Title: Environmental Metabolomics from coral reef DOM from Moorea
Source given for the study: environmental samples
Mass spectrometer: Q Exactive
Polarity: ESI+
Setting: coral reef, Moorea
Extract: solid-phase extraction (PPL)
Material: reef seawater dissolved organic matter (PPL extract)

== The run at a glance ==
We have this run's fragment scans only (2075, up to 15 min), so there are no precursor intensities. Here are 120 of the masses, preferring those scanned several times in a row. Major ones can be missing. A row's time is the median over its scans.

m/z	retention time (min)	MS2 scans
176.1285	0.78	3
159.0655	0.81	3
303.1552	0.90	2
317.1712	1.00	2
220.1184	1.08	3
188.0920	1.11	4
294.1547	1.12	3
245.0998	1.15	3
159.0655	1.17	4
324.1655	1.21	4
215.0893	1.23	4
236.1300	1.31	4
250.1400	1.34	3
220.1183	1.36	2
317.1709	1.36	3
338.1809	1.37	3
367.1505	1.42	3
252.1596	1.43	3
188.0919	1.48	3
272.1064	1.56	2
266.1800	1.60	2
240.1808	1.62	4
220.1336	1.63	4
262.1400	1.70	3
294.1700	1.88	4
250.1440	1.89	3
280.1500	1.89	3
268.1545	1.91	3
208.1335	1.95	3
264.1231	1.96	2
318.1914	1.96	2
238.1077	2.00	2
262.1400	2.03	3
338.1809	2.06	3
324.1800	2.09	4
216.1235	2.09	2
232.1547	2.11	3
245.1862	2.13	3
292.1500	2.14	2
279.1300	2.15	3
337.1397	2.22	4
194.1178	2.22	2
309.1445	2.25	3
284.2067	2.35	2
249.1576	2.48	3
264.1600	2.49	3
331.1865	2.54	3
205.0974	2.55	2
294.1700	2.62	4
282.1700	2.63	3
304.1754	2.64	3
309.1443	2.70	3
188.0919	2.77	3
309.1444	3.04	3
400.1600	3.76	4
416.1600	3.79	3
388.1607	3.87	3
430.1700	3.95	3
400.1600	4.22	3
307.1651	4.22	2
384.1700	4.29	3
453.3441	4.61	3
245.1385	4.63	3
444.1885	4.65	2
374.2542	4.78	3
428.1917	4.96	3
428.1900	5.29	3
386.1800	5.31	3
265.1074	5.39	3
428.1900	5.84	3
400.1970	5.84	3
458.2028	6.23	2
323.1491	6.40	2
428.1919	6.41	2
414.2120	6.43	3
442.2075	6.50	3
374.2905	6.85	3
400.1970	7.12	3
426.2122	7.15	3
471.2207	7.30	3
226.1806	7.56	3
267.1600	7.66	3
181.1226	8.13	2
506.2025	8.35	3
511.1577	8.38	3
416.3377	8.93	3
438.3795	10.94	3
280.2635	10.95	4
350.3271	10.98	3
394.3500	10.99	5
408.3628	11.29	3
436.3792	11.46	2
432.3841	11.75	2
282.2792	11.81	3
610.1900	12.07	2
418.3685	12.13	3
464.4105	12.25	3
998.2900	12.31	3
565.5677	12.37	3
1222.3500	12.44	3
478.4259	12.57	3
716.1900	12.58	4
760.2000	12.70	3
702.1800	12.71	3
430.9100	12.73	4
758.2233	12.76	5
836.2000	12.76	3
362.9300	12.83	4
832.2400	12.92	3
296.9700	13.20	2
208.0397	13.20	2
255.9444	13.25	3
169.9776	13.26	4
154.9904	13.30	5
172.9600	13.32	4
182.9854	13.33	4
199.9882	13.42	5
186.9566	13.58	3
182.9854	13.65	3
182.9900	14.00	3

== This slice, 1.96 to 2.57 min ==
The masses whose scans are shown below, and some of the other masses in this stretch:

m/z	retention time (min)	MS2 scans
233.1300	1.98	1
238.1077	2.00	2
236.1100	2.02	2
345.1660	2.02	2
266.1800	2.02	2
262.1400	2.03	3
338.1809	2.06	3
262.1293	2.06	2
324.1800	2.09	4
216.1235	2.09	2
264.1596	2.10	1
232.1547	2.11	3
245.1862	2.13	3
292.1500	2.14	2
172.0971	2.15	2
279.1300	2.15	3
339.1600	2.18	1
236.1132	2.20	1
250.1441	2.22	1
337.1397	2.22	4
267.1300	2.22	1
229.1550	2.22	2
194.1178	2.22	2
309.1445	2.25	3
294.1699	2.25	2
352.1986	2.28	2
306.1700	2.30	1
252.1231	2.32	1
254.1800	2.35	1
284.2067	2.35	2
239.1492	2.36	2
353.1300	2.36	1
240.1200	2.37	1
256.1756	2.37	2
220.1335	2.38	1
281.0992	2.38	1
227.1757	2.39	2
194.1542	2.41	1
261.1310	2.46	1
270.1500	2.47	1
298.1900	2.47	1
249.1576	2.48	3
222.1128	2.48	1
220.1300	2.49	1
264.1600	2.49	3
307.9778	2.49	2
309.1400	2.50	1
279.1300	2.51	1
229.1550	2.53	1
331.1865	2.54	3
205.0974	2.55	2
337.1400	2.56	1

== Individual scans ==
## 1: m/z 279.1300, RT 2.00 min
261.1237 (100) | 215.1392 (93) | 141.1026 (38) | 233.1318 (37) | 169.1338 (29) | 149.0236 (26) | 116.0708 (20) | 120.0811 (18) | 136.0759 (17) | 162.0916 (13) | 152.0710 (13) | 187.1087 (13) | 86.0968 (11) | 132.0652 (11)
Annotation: Low-mass fragments fit 169.1338 C9H17N2O+, 152.0710 C8H10NO2+, 141.1026 C7H13N2O+, 136.0759 C8H10NO+, 132.0652 C5H10NO3+, 120.0811 C8H10N+, 116.0708 C5H10NO2+, 86.0968 C5H12N+.

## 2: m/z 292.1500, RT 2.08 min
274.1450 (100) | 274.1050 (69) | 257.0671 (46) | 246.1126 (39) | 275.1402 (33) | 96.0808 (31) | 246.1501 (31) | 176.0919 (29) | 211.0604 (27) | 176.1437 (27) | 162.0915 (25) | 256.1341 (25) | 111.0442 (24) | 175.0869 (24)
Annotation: Likely calcium adduct ion: CaC11H28N2O2S+. Estimated probability 0.53.

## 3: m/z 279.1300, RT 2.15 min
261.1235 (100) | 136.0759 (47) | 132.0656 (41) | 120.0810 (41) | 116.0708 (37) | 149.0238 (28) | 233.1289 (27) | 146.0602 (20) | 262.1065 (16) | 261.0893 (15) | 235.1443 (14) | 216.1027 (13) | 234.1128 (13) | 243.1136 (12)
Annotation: Low-mass fragments fit 136.0759 C8H10NO+, 132.0656 C5H10NO3+, 120.0810 C8H10N+, 116.0708 C5H10NO2+.

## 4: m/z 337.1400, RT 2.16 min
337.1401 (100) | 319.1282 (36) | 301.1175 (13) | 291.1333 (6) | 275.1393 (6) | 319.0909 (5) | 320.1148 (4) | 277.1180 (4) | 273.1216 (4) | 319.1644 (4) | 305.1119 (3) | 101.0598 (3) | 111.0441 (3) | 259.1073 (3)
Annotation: C16H21N2O6+; most likely C16H20N2O6 as [M+H]+. No structure assigned. Estimated probability 0.77.
Annotated peaks: 101.0598 C5H9O2+; 111.0441 C6H7O2+; 259.1073 C14H15N2O3+ (loss of C2H6O3); 273.1216 C12H19NO6+•; 275.1393 C15H19N2O3+ (loss of CH2O3); 277.1180 C14H17N2O4+ (loss of C2H4O2); 291.1333 C15H19N2O4+ (loss of CH2O2); 319.1282 C16H19N2O5+ (loss of H2O); 337.1401 C16H21N2O6+ precursor

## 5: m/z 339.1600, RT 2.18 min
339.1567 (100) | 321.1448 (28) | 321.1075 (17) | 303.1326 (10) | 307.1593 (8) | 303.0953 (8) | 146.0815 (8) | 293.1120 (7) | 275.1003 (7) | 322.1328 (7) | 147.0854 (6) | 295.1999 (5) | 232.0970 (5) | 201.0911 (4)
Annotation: Likely calcium adduct ion: CaC15H27N2O4+. Estimated probability 0.53.

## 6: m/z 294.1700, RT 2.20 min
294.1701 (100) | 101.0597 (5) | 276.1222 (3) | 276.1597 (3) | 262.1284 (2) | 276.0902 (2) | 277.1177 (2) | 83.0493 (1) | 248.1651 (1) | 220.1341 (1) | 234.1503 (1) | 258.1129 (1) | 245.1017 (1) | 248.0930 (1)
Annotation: Tentative composition C16H24NO4+. Estimated probability 0.56.
Annotated peaks: 83.0493 C5H7O+; 101.0597 C5H9O2+; 220.1341 C13H18NO2+ (loss of C3H6O2); 248.1651 C15H22NO2+ (loss of CH2O2); 276.1597 C16H22NO3+ (loss of H2O); 294.1701 C16H24NO4+ precursor

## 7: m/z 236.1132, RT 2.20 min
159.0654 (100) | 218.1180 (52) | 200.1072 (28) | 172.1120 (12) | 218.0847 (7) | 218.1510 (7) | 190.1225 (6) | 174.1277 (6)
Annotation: Likely triacetin, CC(=O)OCC(COC(C)=O)OC(C)=O (C9H14O6, [M+NH4]+). Estimated probability 0.79.
Annotated peaks: 159.0654 C7H11O4+ (loss of C2H7NO2)
Candidates for C9H14O6 [M+NH4]+, with the chance of each: triacetin, CC(=O)OCC(COC(C)=O)OC(C)=O (0.79); 1,1-diacetyloxypropan-2-yl acetate, CC(=O)OC(C)C(OC(C)=O)OC(C)=O (0.04); not listed (0.17)

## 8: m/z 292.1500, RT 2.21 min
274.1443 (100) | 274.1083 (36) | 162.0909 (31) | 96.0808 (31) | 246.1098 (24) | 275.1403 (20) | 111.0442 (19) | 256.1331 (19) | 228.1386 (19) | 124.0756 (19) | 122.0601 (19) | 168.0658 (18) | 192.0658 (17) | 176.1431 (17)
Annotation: Likely calcium adduct ion: CaC11H28N2O2S+. Estimated probability 0.53.

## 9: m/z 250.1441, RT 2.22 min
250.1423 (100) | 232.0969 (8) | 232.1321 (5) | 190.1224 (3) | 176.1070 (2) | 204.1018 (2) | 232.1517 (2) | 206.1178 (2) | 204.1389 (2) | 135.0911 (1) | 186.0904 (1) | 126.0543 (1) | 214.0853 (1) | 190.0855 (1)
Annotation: Losses from the precursor: CH2O2 to 204.1389, C2H6O to 204.1018, C2H4O2 to 190.1224.

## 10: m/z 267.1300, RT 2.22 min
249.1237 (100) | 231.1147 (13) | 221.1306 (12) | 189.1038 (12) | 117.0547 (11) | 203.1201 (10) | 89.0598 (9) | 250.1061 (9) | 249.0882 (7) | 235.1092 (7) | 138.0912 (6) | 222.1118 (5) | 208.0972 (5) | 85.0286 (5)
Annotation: Low-mass fragments fit 138.0912 C8H12NO+, 117.0547 C5H9O3+, 89.0598 C4H9O2+.

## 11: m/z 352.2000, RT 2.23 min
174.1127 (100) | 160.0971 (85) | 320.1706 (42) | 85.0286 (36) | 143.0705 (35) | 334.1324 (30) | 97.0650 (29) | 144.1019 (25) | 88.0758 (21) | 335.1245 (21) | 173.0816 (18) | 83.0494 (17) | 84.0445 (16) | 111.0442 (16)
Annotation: Low-mass fragments fit 174.1127 C8H16NO3+, 160.0971 C7H14NO3+, 144.1019 C7H14NO2+, 143.0705 C7H11O3+, 111.0442 C6H7O2+, 97.0650 C6H9O+, 88.0758 C4H10NO+, 85.0286 C4H5O2+, 84.0445 C4H6NO+, 83.0494 C5H7O+.

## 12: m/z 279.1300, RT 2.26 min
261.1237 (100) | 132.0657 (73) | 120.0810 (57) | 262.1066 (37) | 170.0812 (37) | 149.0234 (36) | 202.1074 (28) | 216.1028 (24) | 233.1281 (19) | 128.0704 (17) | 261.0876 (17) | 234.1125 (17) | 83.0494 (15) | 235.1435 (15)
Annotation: Low-mass fragments fit 170.0812 C8H12NO3+, 132.0657 C5H10NO3+, 128.0704 C6H10NO2+, 120.0810 C8H10N+, 83.0494 C5H7O+.

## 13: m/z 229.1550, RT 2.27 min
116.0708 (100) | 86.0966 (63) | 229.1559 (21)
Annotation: [M+H]+ of C11H20N2O3; a weak lead is H-Ile-Pro-OH, CCC(C)C(N)C(=O)N1CCCC1C(=O)O or something close to it. Estimated probability 0.51.
Annotated peaks: 86.0966 C5H12N+; 116.0708 C5H10NO2+; 229.1559 C11H21N2O3+ precursor
Candidates for C11H20N2O3 [M+H]+, with the chance of each: H-Ile-Pro-OH, CCC(C)C(N)C(=O)N1CCCC1C(=O)O (0.18); Leucylproline, CC(C)CC(N)C(=O)N1CCCC1C(=O)O (0.14); not listed (0.68)

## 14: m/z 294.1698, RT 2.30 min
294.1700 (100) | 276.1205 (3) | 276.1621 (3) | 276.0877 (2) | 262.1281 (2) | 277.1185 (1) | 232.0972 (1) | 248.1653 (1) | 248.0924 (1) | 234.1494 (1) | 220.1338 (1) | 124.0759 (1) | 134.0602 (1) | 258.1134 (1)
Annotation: Tentative composition C16H24NO4+. This scan alone may not settle the call.

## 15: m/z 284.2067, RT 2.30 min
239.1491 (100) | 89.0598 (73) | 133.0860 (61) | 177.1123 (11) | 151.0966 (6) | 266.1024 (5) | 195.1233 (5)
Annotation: [M+NH4]+ of C12H26O6; best candidate, uncertain: 3,6,9,12,15-Pentaoxaheptadecan-1-ol, CCOCCOCCOCCOCCOCCO. Estimated probability 0.54.
Annotated peaks: 89.0598 C4H9O2+; 133.0860 C6H13O3+; 151.0966 C6H15O4+; 195.1233 C8H19O5+ (loss of C4H11NO); 239.1491 C10H23O6+ (loss of C2H7N)
Candidates for C12H26O6 [M+NH4]+, with the chance of each: 3,6,9,12,15-Pentaoxaheptadecan-1-ol, CCOCCOCCOCCOCCOCCO (0.54); not listed (0.46)

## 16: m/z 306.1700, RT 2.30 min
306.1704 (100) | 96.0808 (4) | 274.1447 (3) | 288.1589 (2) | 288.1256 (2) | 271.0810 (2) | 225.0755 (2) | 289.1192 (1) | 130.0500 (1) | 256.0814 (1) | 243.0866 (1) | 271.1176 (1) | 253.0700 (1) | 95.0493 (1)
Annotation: The ion is C17H24NO4+. This scan alone may not settle the call. Estimated probability 0.97.
Annotated peaks: 95.0493 C6H7O+; 96.0808 C6H10N+; 130.0500 C5H8NO3+; 274.1447 C16H20NO3+ (loss of CH4O); 288.1589 C17H22NO3+ (loss of H2O); 306.1704 C17H24NO4+ precursor

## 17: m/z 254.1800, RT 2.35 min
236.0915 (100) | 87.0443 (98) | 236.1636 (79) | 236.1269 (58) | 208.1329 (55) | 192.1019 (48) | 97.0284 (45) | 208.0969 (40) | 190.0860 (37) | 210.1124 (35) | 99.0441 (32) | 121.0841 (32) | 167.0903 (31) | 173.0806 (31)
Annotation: No confident match or formula.

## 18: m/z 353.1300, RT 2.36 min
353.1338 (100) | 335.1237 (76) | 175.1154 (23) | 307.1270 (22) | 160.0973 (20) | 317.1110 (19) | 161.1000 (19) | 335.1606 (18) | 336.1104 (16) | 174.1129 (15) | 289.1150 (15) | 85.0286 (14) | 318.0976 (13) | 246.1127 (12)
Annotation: Likely metal adduct ion. Estimated probability 0.52.

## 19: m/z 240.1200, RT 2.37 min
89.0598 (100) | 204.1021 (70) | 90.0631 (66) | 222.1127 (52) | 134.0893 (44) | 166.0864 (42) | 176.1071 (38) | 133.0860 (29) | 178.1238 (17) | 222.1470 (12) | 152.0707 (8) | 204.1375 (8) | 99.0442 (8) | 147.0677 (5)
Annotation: Low-mass fragments fit 166.0864 C9H12NO2+, 133.0860 C6H13O3+, 99.0442 C5H7O2+, 89.0598 C4H9O2+.

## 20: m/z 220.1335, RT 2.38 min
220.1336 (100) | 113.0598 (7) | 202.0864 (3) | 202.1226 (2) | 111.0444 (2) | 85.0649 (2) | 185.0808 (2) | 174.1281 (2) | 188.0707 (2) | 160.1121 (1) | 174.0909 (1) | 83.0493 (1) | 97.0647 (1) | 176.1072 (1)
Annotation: C13H18NO2+; most likely C13H17NO2 as [M+H]+. No structure assigned. Estimated probability 0.84.
Annotated peaks: 83.0493 C5H7O+; 85.0649 C5H9O+; 97.0647 C6H9O+; 111.0444 C6H7O2+; 113.0598 C6H9O2+; 160.1121 C11H14N+ (loss of C2H4O2); 174.0909 C11H12NO+ (loss of C2H6O); 174.1281 C12H16N+ (loss of CH2O2); 176.1072 C11H14NO+ (loss of C2H4O); 202.1226 C13H16NO+ (loss of H2O); 220.1336 C13H18NO2+ precursor

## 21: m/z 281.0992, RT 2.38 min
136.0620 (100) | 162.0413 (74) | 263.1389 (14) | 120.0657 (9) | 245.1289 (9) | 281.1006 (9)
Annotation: [M+H]+ of C10H12N6O4; best candidate, uncertain: 3-hydroxy-2-(7H-purin-6-ylcarbamoylamino)butanoic acid, CC(O)C(NC(=O)Nc1ncnc2nc[nH]c12)C(=O)O. Estimated probability 0.65.
Annotated peaks: 120.0657 C4H10NO3+; 136.0620 C5H6N5+; 162.0413 C6H4N5O+; 281.1006 C10H13N6O4+ precursor
Candidates for C10H12N6O4 [M+H]+, with the chance of each: 3-hydroxy-2-(7H-purin-6-ylcarbamoylamino)butanoic acid, CC(O)C(NC(=O)Nc1ncnc2nc[nH]c12)C(=O)O (0.65); not listed (0.35)

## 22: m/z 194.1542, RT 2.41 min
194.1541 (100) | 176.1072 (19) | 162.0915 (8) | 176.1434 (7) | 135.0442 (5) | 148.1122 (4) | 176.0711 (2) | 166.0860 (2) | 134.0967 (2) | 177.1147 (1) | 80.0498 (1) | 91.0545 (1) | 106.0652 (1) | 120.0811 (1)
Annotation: C12H20NO+; most likely C12H19NO as [M+H]+. No structure assigned.

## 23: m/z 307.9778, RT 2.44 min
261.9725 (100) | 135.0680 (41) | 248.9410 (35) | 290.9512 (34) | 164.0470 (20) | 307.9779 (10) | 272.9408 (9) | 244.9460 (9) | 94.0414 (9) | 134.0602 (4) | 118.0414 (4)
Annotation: Likely metal adduct ion. Estimated probability 0.51.

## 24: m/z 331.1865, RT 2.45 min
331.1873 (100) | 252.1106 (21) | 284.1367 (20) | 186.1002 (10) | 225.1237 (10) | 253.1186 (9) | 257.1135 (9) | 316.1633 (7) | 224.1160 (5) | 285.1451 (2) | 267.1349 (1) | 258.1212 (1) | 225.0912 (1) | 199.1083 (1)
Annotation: C15H27N2O6+; most likely C15H26N2O6 as [M+H]+. No structure assigned. Estimated probability 0.80.
Annotated peaks: 199.1083 C9H15N2O3+; 224.1160 C11H16N2O3+•; 225.1237 C11H17N2O3+; 252.1106 C12H16N2O4+•; 253.1186 C12H17N2O4+; 257.1135 C11H17N2O5+ (loss of C4H10O); 267.1349 C13H19N2O4+; 284.1367 C13H20N2O5+•; 285.1451 C13H21N2O5+ (loss of C2H6O); 316.1633 C14H24N2O6+•; 331.1873 C15H27N2O6+ precursor
Candidates for C15H26N2O6 [M+H]+, with the chance of each: CN=C1CC(O)(CO)CC(NC(C(=O)OC)C(C)OC)=C1OC (in silico) (0.11); not listed (0.89)

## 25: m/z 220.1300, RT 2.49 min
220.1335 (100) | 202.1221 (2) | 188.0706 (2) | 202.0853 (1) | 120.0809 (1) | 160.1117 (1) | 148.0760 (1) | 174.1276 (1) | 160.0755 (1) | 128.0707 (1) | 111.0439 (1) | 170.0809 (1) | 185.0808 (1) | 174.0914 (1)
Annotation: Low-mass fragments fit 160.0755 C10H10NO+, 128.0707 C6H10NO2+, 111.0439 C6H7O2+.

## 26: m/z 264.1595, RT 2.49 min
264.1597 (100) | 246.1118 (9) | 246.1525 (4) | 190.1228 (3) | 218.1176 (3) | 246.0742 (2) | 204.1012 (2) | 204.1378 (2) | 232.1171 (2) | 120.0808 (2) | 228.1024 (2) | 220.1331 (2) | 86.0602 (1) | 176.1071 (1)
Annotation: Tentative composition C15H22NO3+. Estimated probability 0.81.
Annotated peaks: 86.0602 C4H8NO+; 120.0808 C8H10N+; 176.1071 C11H14NO+ (loss of C4H8O2); 190.1228 C12H16NO+ (loss of C3H6O2); 204.1012 C12H14NO2+ (loss of C3H8O); 204.1378 C13H18NO+ (loss of C2H4O2); 218.1176 C13H16NO2+ (loss of C2H6O); 220.1331 C13H18NO2+ (loss of C2H4O); 264.1597 C15H22NO3+ precursor

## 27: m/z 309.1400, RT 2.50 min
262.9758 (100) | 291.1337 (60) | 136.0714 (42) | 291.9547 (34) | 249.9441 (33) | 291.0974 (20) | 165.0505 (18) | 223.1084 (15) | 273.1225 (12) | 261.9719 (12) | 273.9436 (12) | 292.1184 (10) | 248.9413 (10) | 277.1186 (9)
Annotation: Likely metal adduct ion. Estimated probability 0.54.

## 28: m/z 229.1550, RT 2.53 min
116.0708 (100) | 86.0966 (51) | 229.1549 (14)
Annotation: [M+H]+ of C11H20N2O3; a weak lead is H-Ile-Pro-OH, CCC(C)C(N)C(=O)N1CCCC1C(=O)O or something close to it. Estimated probability 0.50. Likely class: Carboxylic acids and derivatives.
Annotated peaks: 86.0966 C5H12N+; 116.0708 C5H10NO2+; 229.1549 C11H21N2O3+ precursor
Candidates for C11H20N2O3 [M+H]+, with the chance of each: H-Ile-Pro-OH, CCC(C)C(N)C(=O)N1CCCC1C(=O)O (0.18); Leucylproline, CC(C)CC(N)C(=O)N1CCCC1C(=O)O (0.14); not listed (0.68)

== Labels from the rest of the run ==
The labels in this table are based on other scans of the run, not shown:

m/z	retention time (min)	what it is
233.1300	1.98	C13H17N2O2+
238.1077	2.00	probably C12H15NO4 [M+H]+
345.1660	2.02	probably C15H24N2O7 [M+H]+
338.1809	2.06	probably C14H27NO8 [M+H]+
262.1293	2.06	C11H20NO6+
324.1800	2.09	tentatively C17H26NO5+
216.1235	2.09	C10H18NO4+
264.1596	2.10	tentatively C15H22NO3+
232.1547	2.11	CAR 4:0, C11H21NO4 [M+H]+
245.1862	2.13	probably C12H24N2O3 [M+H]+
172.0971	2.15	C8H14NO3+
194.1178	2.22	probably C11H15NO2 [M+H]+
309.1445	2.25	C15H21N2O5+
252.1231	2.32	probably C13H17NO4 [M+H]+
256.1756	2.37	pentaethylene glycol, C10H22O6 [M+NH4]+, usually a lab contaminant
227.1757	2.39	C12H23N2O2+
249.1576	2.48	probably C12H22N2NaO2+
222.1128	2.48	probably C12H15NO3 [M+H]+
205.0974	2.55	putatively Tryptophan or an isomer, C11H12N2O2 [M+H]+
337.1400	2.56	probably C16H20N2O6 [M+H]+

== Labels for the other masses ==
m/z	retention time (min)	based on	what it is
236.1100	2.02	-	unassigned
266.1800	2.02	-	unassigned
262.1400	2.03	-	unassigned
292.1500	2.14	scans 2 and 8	probably a calcium adduct ion
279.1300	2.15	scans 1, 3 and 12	unassigned
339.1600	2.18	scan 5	probably a calcium adduct ion
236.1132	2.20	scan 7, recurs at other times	likely triacetin, C9H14O6 [M+NH4]+ (perhaps background, or a peak's tail)
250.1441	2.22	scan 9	unassigned
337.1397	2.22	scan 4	probably C16H20N2O6 [M+H]+
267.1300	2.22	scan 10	unassigned
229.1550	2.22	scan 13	tentatively H-Ile-Pro-OH or an isomer, C11H20N2O3 [M+H]+
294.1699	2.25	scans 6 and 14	tentatively C16H24NO4+
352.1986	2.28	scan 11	unassigned
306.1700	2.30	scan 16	probably C17H24NO4+
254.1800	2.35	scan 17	unassigned
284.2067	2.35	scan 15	tentatively 3,6,9,12,15-Pentaoxaheptadecan-1-ol, C12H26O6 [M+NH4]+, usually a lab contaminant
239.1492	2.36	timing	probably [M+H]+ of the molecule that gives 256.1756 (pentaethylene glycol), usually a lab contaminant
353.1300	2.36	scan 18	probably a metal adduct ion
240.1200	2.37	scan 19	unassigned
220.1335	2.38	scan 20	probably C13H17NO2 [M+H]+
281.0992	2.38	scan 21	tentatively 3-hydroxy-2-(7H-purin-6-ylcarbamoylamino)butanoic acid, C10H12N6O4 [M+H]+
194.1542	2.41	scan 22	probably C12H19NO [M+H]+
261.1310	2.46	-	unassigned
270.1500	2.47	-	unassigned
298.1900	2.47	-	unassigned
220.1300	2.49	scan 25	unassigned
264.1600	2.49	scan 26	tentatively C15H22NO3+
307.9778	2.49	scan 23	probably a metal adduct ion
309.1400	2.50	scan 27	probably a metal adduct ion
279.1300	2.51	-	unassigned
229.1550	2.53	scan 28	tentatively H-Ile-Pro-OH or an isomer, C11H20N2O3 [M+H]+
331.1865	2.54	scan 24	probably C15H26N2O6 [M+H]+

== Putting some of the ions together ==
- At 2.37 min, 2 masses probably come from one molecule, pentaethylene glycol (C10H22O6), usually a lab contaminant: 256.1756 [M+NH4]+ and 239.1492 [M+H]+.